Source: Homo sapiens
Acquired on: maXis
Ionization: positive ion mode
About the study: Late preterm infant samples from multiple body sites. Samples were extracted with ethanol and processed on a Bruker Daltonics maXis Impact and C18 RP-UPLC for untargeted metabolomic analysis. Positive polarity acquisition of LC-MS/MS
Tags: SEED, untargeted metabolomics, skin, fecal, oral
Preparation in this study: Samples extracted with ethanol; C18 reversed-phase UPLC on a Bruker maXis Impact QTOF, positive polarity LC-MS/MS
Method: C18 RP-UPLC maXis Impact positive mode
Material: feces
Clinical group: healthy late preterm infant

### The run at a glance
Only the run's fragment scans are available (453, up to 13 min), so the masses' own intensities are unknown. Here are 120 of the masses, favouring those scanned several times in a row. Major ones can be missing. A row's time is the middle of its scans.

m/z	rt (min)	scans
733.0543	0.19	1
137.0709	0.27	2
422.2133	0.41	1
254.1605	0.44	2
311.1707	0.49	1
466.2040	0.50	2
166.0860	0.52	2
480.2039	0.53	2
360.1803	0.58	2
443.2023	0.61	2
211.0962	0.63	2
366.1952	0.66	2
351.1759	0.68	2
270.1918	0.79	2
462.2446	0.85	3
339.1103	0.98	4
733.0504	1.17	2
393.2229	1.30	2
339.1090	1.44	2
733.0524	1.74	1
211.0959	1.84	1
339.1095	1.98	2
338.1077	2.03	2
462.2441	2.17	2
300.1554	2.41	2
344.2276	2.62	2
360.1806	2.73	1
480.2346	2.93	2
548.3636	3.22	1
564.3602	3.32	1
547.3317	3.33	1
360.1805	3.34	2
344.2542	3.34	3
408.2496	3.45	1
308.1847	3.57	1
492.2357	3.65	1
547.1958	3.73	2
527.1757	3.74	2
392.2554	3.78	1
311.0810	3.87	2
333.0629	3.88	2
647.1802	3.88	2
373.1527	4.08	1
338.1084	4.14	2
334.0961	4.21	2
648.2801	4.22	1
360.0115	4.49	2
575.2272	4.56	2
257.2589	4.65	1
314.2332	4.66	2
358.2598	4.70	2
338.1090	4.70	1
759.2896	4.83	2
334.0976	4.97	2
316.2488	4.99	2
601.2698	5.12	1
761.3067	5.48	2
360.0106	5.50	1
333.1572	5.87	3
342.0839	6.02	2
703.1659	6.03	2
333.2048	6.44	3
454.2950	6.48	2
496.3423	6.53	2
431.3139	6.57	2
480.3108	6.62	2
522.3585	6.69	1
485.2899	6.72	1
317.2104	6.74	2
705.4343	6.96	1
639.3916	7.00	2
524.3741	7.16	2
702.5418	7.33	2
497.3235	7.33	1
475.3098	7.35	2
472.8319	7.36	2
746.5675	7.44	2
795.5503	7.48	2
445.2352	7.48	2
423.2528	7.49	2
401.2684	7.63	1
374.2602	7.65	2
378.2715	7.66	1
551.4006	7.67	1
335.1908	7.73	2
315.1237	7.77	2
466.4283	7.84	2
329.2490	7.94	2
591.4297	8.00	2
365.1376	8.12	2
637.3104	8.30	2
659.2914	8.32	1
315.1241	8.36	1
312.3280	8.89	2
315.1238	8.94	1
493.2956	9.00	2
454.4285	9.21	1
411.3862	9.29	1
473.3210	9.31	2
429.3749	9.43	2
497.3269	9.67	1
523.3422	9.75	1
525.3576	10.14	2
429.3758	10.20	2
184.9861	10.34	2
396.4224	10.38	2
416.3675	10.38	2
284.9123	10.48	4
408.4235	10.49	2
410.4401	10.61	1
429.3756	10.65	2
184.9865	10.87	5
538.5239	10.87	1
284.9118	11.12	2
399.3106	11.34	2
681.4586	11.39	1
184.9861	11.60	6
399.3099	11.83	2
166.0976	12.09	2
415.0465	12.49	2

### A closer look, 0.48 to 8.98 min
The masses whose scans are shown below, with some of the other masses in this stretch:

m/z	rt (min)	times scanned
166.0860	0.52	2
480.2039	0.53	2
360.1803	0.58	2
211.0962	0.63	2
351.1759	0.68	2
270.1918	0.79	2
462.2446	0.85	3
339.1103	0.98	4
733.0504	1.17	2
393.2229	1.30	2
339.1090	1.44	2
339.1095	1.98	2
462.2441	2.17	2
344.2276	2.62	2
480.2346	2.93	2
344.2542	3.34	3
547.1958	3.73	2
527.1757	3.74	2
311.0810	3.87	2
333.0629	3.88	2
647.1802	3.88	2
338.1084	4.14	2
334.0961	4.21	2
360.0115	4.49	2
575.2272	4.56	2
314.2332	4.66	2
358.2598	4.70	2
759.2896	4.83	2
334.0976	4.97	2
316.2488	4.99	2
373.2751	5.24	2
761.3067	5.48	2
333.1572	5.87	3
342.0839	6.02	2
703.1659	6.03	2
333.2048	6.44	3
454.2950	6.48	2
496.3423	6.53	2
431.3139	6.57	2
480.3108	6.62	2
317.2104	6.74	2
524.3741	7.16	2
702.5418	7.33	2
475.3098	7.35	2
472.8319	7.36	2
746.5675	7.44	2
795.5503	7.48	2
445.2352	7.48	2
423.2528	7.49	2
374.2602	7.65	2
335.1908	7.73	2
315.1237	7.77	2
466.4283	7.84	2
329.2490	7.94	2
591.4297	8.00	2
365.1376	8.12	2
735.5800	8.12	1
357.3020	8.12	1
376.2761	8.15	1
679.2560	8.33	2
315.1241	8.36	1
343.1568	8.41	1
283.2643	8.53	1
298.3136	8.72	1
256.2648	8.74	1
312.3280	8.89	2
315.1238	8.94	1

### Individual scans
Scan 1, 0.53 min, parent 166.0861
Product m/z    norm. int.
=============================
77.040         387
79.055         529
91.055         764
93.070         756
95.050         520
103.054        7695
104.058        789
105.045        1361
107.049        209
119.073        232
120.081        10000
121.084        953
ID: Putatively Phenylalanine (C9H11NO2, [M+H]+): NC(Cc1ccccc1)C(=O)O Stereochemistry is not determined.
Fragment ions: 120.081 C8H10N+ phenylalanine immonium; 103.054 C8H7+ (CH5NO2 lost); 95.050 C6H7O+ (C3H5NO lost); 93.070 C7H9+ (piece *Cc1ccccc1); 91.055 C7H7+ benzyl/tropylium; 79.055 C6H7+ (piece *c1ccccc1)

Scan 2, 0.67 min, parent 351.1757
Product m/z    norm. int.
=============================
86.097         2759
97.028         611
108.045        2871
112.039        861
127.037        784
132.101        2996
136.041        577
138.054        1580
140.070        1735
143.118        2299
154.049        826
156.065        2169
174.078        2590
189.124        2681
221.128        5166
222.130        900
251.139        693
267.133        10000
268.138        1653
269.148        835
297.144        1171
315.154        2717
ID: Ion C14H27N2O8+, likely [M+H]+ of C14H26N2O8; structure open. Class: Carboxylic acids and derivatives.
Fragment ions: 315.154 C14H23N2O6+ (2 H2O lost); 297.144 C14H21N2O5+ (3 H2O lost); 251.139 C13H19N2O3+; 221.128 C12H17N2O2+; 189.124 C8H17N2O3+ (C6H10O5 lost); 174.078 C7H12NO4+ (C7H15NO4 lost); 156.065 C7H10NO3+ (C7H17NO5 lost); 154.049 C7H8NO3+; 143.118 C7H15N2O+; 140.070 C7H10NO2+; 136.041 C7H6NO2+; 132.101 C6H14NO2+; 112.039 C5H6NO2+; 108.045 C6H6NO+; 97.028 C5H5O2+; 86.097 C5H12N+

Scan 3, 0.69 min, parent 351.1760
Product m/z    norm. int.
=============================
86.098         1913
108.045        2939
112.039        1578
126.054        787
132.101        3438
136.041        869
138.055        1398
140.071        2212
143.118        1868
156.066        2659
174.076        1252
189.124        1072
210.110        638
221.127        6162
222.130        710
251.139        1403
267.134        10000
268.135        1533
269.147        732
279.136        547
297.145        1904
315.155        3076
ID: Ion C14H27N2O8+, likely [M+H]+ of C14H26N2O8; structure open. Class: Carboxylic acids and derivatives.
Fragment ions: 315.155 C14H23N2O6+ (2 H2O lost); 297.145 C14H21N2O5+ (3 H2O lost); 279.136 C14H19N2O4+; 267.134 C13H19N2O4+; 251.139 C13H19N2O3+; 189.124 C8H17N2O3+ (C6H10O5 lost); 174.076 C7H12NO4+ (C7H15NO4 lost); 156.066 C7H10NO3+ (C7H17NO5 lost); 143.118 C7H15N2O+; 140.071 C7H10NO2+; 138.055 C7H8NO2+; 136.041 C7H6NO2+; 132.101 C6H14NO2+; 126.054 C6H8NO2+; 112.039 C5H6NO2+; 108.045 C6H6NO+; 86.098 C5H12N+

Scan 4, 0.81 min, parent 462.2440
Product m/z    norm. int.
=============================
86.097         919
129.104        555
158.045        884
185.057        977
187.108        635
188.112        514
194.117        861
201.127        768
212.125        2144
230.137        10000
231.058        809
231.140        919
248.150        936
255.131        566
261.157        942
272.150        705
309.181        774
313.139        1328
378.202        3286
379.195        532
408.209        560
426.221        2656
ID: Ion C20H36N3O9+, likely [M+H]+ of C20H35N3O9; structure open. Class: Carboxylic acids and derivatives.
Fragment ions: 426.221 C20H32N3O7+ (2 H2O lost); 379.195 C17H31O9+ (C3H5N3 lost); 378.202 C19H28N3O5+; 313.139 C14H21N2O6+ (C6H15NO3 lost); 309.181 C16H25N2O4+ (C4H11NO5 lost); 272.150 C13H22NO5+ (C7H14N2O4 lost); 248.150 C11H22NO5+; 230.137 C11H20NO4+; 212.125 C6H18N3O5+; 201.127 C14H17O+; 194.117 C11H16NO2+; 187.108 C8H15N2O3+; 185.057 C7H9N2O4+; 158.045 C6H8NO4+; 129.104 C6H13N2O+; 86.097 C5H12N+
Chance of each structure for C20H35N3O9 [M+H]+: CCC(C)C(NCC(=O)C(O)C(O)C(O)CO)C(=O)N1CCCC1C(=O)NC(C)C(=O)O (in silico) (0.09); CC(C)CC(NCC(=O)C(O)C(O)C(O)CO)C(=O)N1CCCC1C(=O)NC(C)C(=O)O (in silico) (0.09); other (0.82)

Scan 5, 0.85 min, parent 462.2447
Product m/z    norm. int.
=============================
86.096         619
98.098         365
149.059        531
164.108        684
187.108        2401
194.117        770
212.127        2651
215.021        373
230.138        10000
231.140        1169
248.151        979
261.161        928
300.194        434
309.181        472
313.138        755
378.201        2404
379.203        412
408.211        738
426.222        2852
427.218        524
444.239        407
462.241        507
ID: Ion C20H36N3O9+, likely [M+H]+ of C20H35N3O9; structure open. Class: Carboxylic acids and derivatives.
Fragment ions: 444.239 C20H34N3O8+ (H2O lost); 426.222 C20H32N3O7+ (2 H2O lost); 309.181 C16H25N2O4+ (C4H11NO5 lost); 300.194 C14H26N3O4+ (C6H10O5 lost); 248.151 C11H22NO5+; 230.138 C11H20NO4+; 187.108 C8H15N2O3+; 164.108 C10H14NO+; 149.059 C9H9O2+; 86.096 C5H12N+
Chance of each structure for C20H35N3O9 [M+H]+: CCC(C)C(NCC(=O)C(O)C(O)C(O)CO)C(=O)N1CCCC1C(=O)NC(C)C(=O)O (in silico) (0.09); CC(C)CC(NCC(=O)C(O)C(O)C(O)CO)C(=O)N1CCCC1C(=O)NC(C)C(=O)O (in silico) (0.09); other (0.82)

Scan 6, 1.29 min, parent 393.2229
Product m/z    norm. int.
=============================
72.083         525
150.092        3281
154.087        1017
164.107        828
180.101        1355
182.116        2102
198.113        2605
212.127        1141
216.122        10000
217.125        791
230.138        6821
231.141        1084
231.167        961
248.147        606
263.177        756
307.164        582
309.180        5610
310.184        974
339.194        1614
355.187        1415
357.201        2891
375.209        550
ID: Ion C17H33N2O8+, likely [M+H]+ of C17H32N2O8; structure open. Class: Carboxylic acids and derivatives.
Fragment ions: 357.201 C17H29N2O6+ (2 H2O lost); 339.194 C17H27N2O5+ (3 H2O lost); 309.180 C16H25N2O4+; 263.177 C15H23N2O2+; 230.138 C11H20NO4+ (C6H13NO4 lost); 216.122 C10H18NO4+ (C7H15NO4 lost); 212.127 C11H18NO3+ (C6H15NO5 lost); 198.113 C10H16NO3+ (C7H17NO5 lost); 182.116 C10H16NO2+; 164.107 C10H14NO+; 154.087 C8H12NO2+; 150.092 C9H12NO+

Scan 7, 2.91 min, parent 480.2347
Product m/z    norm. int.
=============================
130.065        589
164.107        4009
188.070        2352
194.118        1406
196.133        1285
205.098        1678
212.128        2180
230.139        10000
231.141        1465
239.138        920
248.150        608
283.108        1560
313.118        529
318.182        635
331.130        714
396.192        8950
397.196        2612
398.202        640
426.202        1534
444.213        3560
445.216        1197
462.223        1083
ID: Ion C23H34N3O8+, likely [M+H]+ of C23H33N3O8; structure open.
Fragment ions: 462.223 C23H32N3O7+ (H2O lost); 444.213 C23H30N3O6+ (2 H2O lost); 426.202 C23H28N3O5+ (3 H2O lost); 396.192 C22H26N3O4+; 331.130 C17H19N2O5+ (C6H15NO3 lost); 318.182 C17H24N3O3+ (C6H10O5 lost); 248.150 C11H22NO5+; 239.138 C12H19N2O3+; 230.139 C11H20NO4+; 212.128 C11H18NO3+; 205.098 C11H13N2O2+; 196.133 C11H18NO2+; 194.118 C11H16NO2+; 188.070 C11H10NO2+; 164.107 C10H14NO+; 130.065 C9H8N+
Chance of each structure for C23H33N3O8 [M+H]+: CC(C)CC(NCC(=O)C(O)C(O)C(O)CO)C(=O)NC(Cc1c[nH]c2ccccc12)C(=O)O (in silico) (0.15); CCC(C)C(NCC(=O)C(O)C(O)C(O)CO)C(=O)NC(Cc1c[nH]c2ccccc12)C(=O)O (in silico) (0.04); other (0.81)

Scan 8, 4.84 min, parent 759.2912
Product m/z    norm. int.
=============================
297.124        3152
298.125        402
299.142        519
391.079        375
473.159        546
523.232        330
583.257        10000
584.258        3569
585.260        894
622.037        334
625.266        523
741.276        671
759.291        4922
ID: Ion C39H43N4O12+, likely [M+H]+ of C39H42N4O12; structure open. Class: Tetrapyrroles and derivatives.
Fragment ions: 759.291 C39H43N4O12+ (precursor); 741.276 C39H41N4O11+ (H2O lost)

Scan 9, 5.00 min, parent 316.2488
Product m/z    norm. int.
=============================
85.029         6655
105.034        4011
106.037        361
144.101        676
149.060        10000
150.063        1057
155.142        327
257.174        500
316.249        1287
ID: CAR 10:0, C17H33NO4, [M+H]+; acylcarnitine by its class-specific fragments.
Fragment ions: 316.249 C17H34NO4+ (precursor); 257.174 C14H25O4+ (C3H9N lost); 149.060 C9H9O2+; 144.101 C7H14NO2+ (C10H20O2 lost); 105.034 C7H5O+; 85.029 C4H5O2+

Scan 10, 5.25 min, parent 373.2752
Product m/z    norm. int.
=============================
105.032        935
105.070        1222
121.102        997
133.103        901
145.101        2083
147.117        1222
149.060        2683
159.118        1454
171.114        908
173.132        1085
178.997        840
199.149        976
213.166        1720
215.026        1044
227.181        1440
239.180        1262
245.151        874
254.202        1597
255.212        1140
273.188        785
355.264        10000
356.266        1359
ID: The ion is C24H37O3+. Class: Steroids and steroid derivatives.
Fragment ions: 355.264 C24H35O2+ (H2O lost); 273.188 C18H25O2+ (C6H12O lost); 255.212 C19H27+ (C5H10O3 lost); 239.180 C18H23+ (C6H14O3 lost); 227.181 C17H23+ (C7H14O3 lost); 213.166 C16H21+ (C8H16O3 lost); 199.149 C15H19+ (C9H18O3 lost); 173.132 C13H17+; 159.118 C12H15+; 149.060 C9H9O2+; 147.117 C11H15+; 145.101 C11H13+; 133.103 C10H13+; 121.102 C9H13+; 105.070 C8H9+; 105.032 C7H5O+

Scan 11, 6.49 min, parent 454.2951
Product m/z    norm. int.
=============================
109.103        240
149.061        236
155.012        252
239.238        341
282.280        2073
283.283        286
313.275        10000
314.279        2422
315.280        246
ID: Fragments are those of a lysophosphatidylethanolamine. Mass fits LPE 16:0, C21H44NO7P, as [M+H]+.
Fragment ions: 313.275 C19H37O3+ (C2H8NO4P lost); 282.280 C18H36NO+ (C3H9O6P lost)

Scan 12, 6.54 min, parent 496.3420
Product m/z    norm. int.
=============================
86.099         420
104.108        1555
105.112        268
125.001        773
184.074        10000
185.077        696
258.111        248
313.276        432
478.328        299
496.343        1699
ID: Lipid: LPC 16:0 (C24H50NO7P, [M+H]+).
Fragment ions: 496.343 C24H51NO7P+ (precursor); 313.276 C19H37O3+ (C5H14NO4P lost); 184.074 C5H15NO4P+; 125.001 C2H6O4P+; 104.108 C5H14NO+

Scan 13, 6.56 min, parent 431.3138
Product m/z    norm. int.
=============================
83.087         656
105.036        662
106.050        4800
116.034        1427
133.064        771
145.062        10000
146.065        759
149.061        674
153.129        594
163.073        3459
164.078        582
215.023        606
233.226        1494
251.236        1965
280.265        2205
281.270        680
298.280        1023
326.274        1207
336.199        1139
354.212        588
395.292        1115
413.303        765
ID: Ion C22H43N2O6+, likely [M+H]+ of C22H42N2O6; structure open.
Fragment ions: 413.303 C22H41N2O5+ (H2O lost); 395.292 C22H39N2O4+ (2 H2O lost); 326.274 C19H36NO3+ (C3H7NO3 lost); 280.265 C18H34NO+ (C4H9NO5 lost); 251.236 C17H31O+ (C5H12N2O5 lost); 163.073 C5H11N2O4+; 153.129 C10H17O+; 149.061 C9H9O2+; 145.062 C5H9N2O3+; 133.064 C9H9O+; 116.034 C4H6NO3+; 106.050 C3H8NO3+; 105.036 C7H5O+; 83.087 C6H11+

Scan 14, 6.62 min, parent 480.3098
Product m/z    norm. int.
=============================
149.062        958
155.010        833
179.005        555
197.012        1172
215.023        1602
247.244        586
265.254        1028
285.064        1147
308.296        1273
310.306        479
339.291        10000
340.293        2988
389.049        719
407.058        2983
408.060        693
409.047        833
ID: [M+H]+ of LPE 18:1, C23H46NO7P (rule-based lipid annotation). Double-bond position and branching are not determined.
Fragment ions: 339.291 C21H39O3+ (C2H8NO4P lost); 308.296 C20H38NO+ (C3H9O6P lost); 265.254 C18H33O+; 247.244 C18H31+; 155.010 C3H8O5P+; 149.062 C9H9O2+

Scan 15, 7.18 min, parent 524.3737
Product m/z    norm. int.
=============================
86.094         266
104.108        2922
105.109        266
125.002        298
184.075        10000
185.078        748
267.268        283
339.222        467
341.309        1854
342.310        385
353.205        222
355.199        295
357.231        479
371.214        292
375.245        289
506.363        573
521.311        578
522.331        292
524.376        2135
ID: Fragments are those of a lysophosphatidylcholine. Mass fits LPC 18:0, C26H54NO7P, as [M+H]+. The spectrum gives chain length, not branching or attachment site.
Fragment ions: 524.376 C26H55NO7P+ (precursor); 506.363 C26H53NO6P+ (H2O lost); 341.309 C21H41O3+ (C5H14NO4P lost); 104.108 C5H14NO+

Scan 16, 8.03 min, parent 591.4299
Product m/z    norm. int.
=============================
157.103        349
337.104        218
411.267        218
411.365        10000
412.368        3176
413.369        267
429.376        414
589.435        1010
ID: Ion C35H59O7+, likely [M+H]+ of C35H58O7; structure open.
Fragment ions: 429.376 C29H49O2+ (C6H10O5 lost); 411.365 C29H47O+ (C6H12O6 lost)
Chance of each structure for C35H58O7 [M+H]+: CCC(CCC(C)C1CCC2C3C(=O)C=C4CC(OC5OC(CO)C(O)C(O)C5O)CCC4(C)C3CCC12C)C(C)C (0.47); other (0.53)

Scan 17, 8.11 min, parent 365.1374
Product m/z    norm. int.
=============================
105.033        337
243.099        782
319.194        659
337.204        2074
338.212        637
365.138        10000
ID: The ion is C20H22NaO5+. A better scan would help confirm this.

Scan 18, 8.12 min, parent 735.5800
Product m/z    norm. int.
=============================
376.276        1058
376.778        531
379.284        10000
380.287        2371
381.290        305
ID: Best ion formula, uncertain: C42H80NaO8+. A better scan would help confirm this.

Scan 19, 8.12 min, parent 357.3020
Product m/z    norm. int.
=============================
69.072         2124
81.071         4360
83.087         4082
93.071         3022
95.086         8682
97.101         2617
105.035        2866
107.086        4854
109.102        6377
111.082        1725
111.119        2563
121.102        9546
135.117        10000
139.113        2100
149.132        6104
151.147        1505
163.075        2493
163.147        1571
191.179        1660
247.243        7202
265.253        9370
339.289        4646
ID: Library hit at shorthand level: MG 18:1 | C21H40O4 | [M+H]+.
Fragment ions: 339.289 C21H39O3+ (H2O lost); 265.253 C18H33O+ (C3H8O3 lost); 247.243 C18H31+; 191.179 C14H23+; 163.147 C12H19+; 151.147 C11H19+; 149.132 C11H17+; 139.113 C9H15O+; 135.117 C10H15+; 121.102 C9H13+; 111.119 C8H15+; 111.082 C7H11O+; 109.102 C8H13+; 107.086 C8H11+; 97.101 C7H13+; 95.086 C7H11+; 93.071 C7H9+; 83.087 C6H11+; 81.071 C6H9+

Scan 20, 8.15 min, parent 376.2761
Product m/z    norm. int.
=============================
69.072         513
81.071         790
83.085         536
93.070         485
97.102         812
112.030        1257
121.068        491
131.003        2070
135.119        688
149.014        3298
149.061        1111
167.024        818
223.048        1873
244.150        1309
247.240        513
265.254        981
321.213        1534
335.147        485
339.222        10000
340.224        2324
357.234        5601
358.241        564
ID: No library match. No formula scored well. Small ions: 135.119 C10H15+, 97.102 C7H13+, 83.085 C6H11+, 81.071 C6H9+.

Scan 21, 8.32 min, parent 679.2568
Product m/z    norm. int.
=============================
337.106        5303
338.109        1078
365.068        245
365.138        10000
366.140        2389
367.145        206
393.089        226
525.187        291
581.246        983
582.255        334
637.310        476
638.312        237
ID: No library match. Formula candidates: C33H43O15+ 0.18.

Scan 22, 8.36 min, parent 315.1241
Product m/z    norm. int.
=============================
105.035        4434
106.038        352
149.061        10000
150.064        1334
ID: [M+H]+ of C18H18O5; probably Diethylene glycol dibenzoate, O=C(OCCOCCOC(=O)c1ccccc1)c1ccccc1 or a near isomer.
Fragment ions: 149.061 C9H9O2+ (C9H10O3 lost); 105.035 C7H5O+
Chance of each structure for C18H18O5 [M+H]+: Diethylene glycol dibenzoate, O=C(OCCOCCOC(=O)c1ccccc1)c1ccccc1 (0.42); other (0.58)

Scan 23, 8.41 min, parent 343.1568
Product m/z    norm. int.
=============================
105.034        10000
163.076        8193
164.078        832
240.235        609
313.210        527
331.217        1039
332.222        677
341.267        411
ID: Tentatively Di(propylene glycol) dibenzoate, CC(COCC(C)OC(=O)c1ccccc1)OC(=O)c1ccccc1 (C20H22O5, [M+H]+). Class: Benzene and substituted derivatives.
Fragment ions: 163.076 C10H11O2+ (C10H12O3 lost); 105.034 C7H5O+
Chance of each structure for C20H22O5 [M+H]+: Di(propylene glycol) dibenzoate, CC(COCC(C)OC(=O)c1ccccc1)OC(=O)c1ccccc1 (0.59); 2-(2-benzoyloxypropoxy)propyl benzoate, CC(COC(=O)c1ccccc1)OCC(C)OC(=O)c1ccccc1 (0.11); 3-(3-benzoyloxypropoxy)propyl benzoate, O=C(OCCCOCCCOC(=O)c1ccccc1)c1ccccc1 (0.10); 2-(1-benzoyloxypropan-2-yloxy)propyl benzoate, CC(COC(=O)c1ccccc1)OC(C)COC(=O)c1ccccc1 (0.09); other (0.11)

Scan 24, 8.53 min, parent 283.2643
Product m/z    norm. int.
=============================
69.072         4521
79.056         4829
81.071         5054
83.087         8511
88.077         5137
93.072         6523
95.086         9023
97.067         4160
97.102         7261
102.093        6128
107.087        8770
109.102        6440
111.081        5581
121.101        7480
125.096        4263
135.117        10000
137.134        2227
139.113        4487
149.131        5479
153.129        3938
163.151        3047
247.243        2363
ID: Ion C18H35O2+, likely [M+H]+ of C18H34O2; structure open.
Fragment ions: 247.243 C18H31+ (2 H2O lost); 153.129 C10H17O+ (C8H18O lost); 139.113 C9H15O+ (C9H20O lost); 137.134 C10H17+ (C8H18O2 lost); 135.117 C10H15+; 125.096 C8H13O+ (C10H22O lost); 121.101 C9H13+; 111.081 C7H11O+ (C11H24O lost); 109.102 C8H13+ (C10H22O2 lost); 107.087 C8H11+; 97.102 C7H13+ (C11H22O2 lost); 97.067 C6H9O+ (C12H26O lost); 95.086 C7H11+ (C11H24O2 lost); 93.072 C7H9+; 83.087 C6H11+; 81.071 C6H9+; 79.056 C6H7+; 69.072 C5H9+

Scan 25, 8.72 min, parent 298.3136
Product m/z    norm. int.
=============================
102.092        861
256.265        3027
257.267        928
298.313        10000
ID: Ion C19H40NO+, likely [M+H]+ of C19H39NO; structure open. Class: Fatty Acyls. A better scan would help confirm this.
Fragment ions: 298.313 C19H40NO+ (precursor); 256.265 C16H34NO+ (C3H6 lost); 102.092 C5H12NO+ (C14H28 lost)
Chance of each structure for C19H39NO [M+H]+: Hexadecanoic acid propylamide, CCCCCCCCCCCCCCCC(=O)NCCC (0.10); other (0.90)

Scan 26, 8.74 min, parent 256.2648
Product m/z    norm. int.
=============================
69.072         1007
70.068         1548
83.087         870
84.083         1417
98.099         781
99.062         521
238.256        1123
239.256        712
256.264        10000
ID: The ion is C16H34NO+. A better scan would help confirm this.

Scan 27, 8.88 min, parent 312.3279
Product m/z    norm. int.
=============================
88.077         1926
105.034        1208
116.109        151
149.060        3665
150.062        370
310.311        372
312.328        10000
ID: The ion is C20H42NO+. A better scan would help confirm this.

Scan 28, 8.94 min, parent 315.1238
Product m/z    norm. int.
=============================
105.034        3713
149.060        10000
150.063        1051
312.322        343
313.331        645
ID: [M+H]+ of C18H18O5; probably Diethylene glycol dibenzoate, O=C(OCCOCCOC(=O)c1ccccc1)c1ccccc1 or a near isomer.
Fragment ions: 149.060 C9H9O2+ (C9H10O3 lost); 105.034 C7H5O+
Chance of each structure for C18H18O5 [M+H]+: Diethylene glycol dibenzoate, O=C(OCCOCCOC(=O)c1ccccc1)c1ccccc1 (0.42); other (0.58)

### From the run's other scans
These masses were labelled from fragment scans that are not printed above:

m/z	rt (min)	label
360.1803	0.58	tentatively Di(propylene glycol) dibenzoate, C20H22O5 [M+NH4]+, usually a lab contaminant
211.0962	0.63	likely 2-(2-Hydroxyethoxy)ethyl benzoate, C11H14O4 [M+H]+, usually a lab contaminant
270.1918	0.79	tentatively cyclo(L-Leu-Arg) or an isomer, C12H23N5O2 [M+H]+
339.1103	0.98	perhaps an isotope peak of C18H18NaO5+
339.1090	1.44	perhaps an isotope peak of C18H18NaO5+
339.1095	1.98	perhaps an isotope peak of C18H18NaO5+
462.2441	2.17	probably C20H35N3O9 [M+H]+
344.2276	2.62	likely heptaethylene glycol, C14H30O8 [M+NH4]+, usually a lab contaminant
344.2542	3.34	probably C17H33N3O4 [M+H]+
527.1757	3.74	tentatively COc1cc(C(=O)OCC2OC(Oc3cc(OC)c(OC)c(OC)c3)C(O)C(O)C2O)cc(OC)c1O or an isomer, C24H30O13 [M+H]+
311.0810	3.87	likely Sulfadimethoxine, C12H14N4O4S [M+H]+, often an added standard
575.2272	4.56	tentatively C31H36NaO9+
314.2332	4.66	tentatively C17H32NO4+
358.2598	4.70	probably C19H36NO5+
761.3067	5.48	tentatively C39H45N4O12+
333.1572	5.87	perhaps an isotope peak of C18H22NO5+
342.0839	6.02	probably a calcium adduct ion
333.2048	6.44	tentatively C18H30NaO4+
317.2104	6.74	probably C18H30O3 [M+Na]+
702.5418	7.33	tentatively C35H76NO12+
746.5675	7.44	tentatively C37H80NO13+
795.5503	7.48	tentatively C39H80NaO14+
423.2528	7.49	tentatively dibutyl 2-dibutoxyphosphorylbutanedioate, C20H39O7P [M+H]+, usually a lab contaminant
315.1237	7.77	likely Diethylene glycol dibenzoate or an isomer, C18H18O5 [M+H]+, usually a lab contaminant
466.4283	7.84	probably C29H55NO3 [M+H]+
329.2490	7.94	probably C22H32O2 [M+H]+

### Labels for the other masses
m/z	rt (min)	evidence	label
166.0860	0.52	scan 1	putatively Phenylalanine, C9H11NO2 [M+H]+
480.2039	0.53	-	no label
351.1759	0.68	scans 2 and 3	probably C14H26N2O8 [M+H]+
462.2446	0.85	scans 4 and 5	probably C20H35N3O9 [M+H]+
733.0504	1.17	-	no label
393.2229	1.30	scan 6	probably C17H32N2O8 [M+H]+
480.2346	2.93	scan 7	probably C23H33N3O8 [M+H]+
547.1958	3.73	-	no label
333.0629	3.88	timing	probably [M+Na]+ of the molecule that gives 311.0810 (likely Sulfadimethoxine), often an added standard
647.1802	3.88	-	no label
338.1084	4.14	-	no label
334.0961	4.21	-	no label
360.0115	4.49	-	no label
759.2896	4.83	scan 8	probably C39H42N4O12 [M+H]+
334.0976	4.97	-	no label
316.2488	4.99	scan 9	CAR 10:0, C17H33NO4 [M+H]+
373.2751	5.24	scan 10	C24H37O3+
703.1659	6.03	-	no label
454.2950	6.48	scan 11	LPE 16:0, C21H44NO7P [M+H]+
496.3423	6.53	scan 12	LPC 16:0, C24H50NO7P [M+H]+
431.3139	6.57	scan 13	probably C22H42N2O6 [M+H]+
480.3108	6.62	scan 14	LPE 18:1, C23H46NO7P [M+H]+
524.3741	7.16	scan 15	LPC 18:0, C26H54NO7P [M+H]+
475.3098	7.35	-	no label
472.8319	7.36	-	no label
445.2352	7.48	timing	probably [M+Na]+ of the molecule that gives 423.2528 (tentatively dibutyl 2-dibutoxyphosphorylbutanedioate), usually a lab contaminant
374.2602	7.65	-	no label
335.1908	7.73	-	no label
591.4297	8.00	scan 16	probably C35H58O7 [M+H]+
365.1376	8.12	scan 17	probably C20H22NaO5+
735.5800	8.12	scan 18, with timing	probably [2M+Na]+ of the molecule that gives 357.3020 (putatively MG 18:1)
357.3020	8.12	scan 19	putatively MG 18:1, C21H40O4 [M+H]+
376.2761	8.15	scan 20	no label
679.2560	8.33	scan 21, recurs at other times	no label (perhaps background, or a peak's tail)
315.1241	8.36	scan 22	likely Diethylene glycol dibenzoate or an isomer, C18H18O5 [M+H]+, usually a lab contaminant
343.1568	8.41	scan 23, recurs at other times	tentatively Di(propylene glycol) dibenzoate, C20H22O5 [M+H]+, usually a lab contaminant (perhaps background, or a peak's tail)
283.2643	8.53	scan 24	probably C18H34O2 [M+H]+
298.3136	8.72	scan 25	probably C19H39NO [M+H]+
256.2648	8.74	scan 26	probably C16H34NO+
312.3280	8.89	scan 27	probably C20H42NO+
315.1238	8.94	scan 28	likely Diethylene glycol dibenzoate or an isomer, C18H18O5 [M+H]+, usually a lab contaminant

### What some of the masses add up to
- At 3.87 min, 2 masses probably come from one molecule, likely Sulfadimethoxine (C12H14N4O4S), often an added standard: 311.0810 [M+H]+ and 333.0629 [M+Na]+.
- At 7.49 min, 2 masses probably come from one molecule, tentatively dibutyl 2-dibutoxyphosphorylbutanedioate (C20H39O7P), usually a lab contaminant: 423.2528 [M+H]+ and 445.2352 [M+Na]+.
- At 8.12 min, 2 masses probably come from one molecule, putatively MG 18:1 (C21H40O4): 357.3020 [M+H]+ and 735.5800 [2M+Na]+.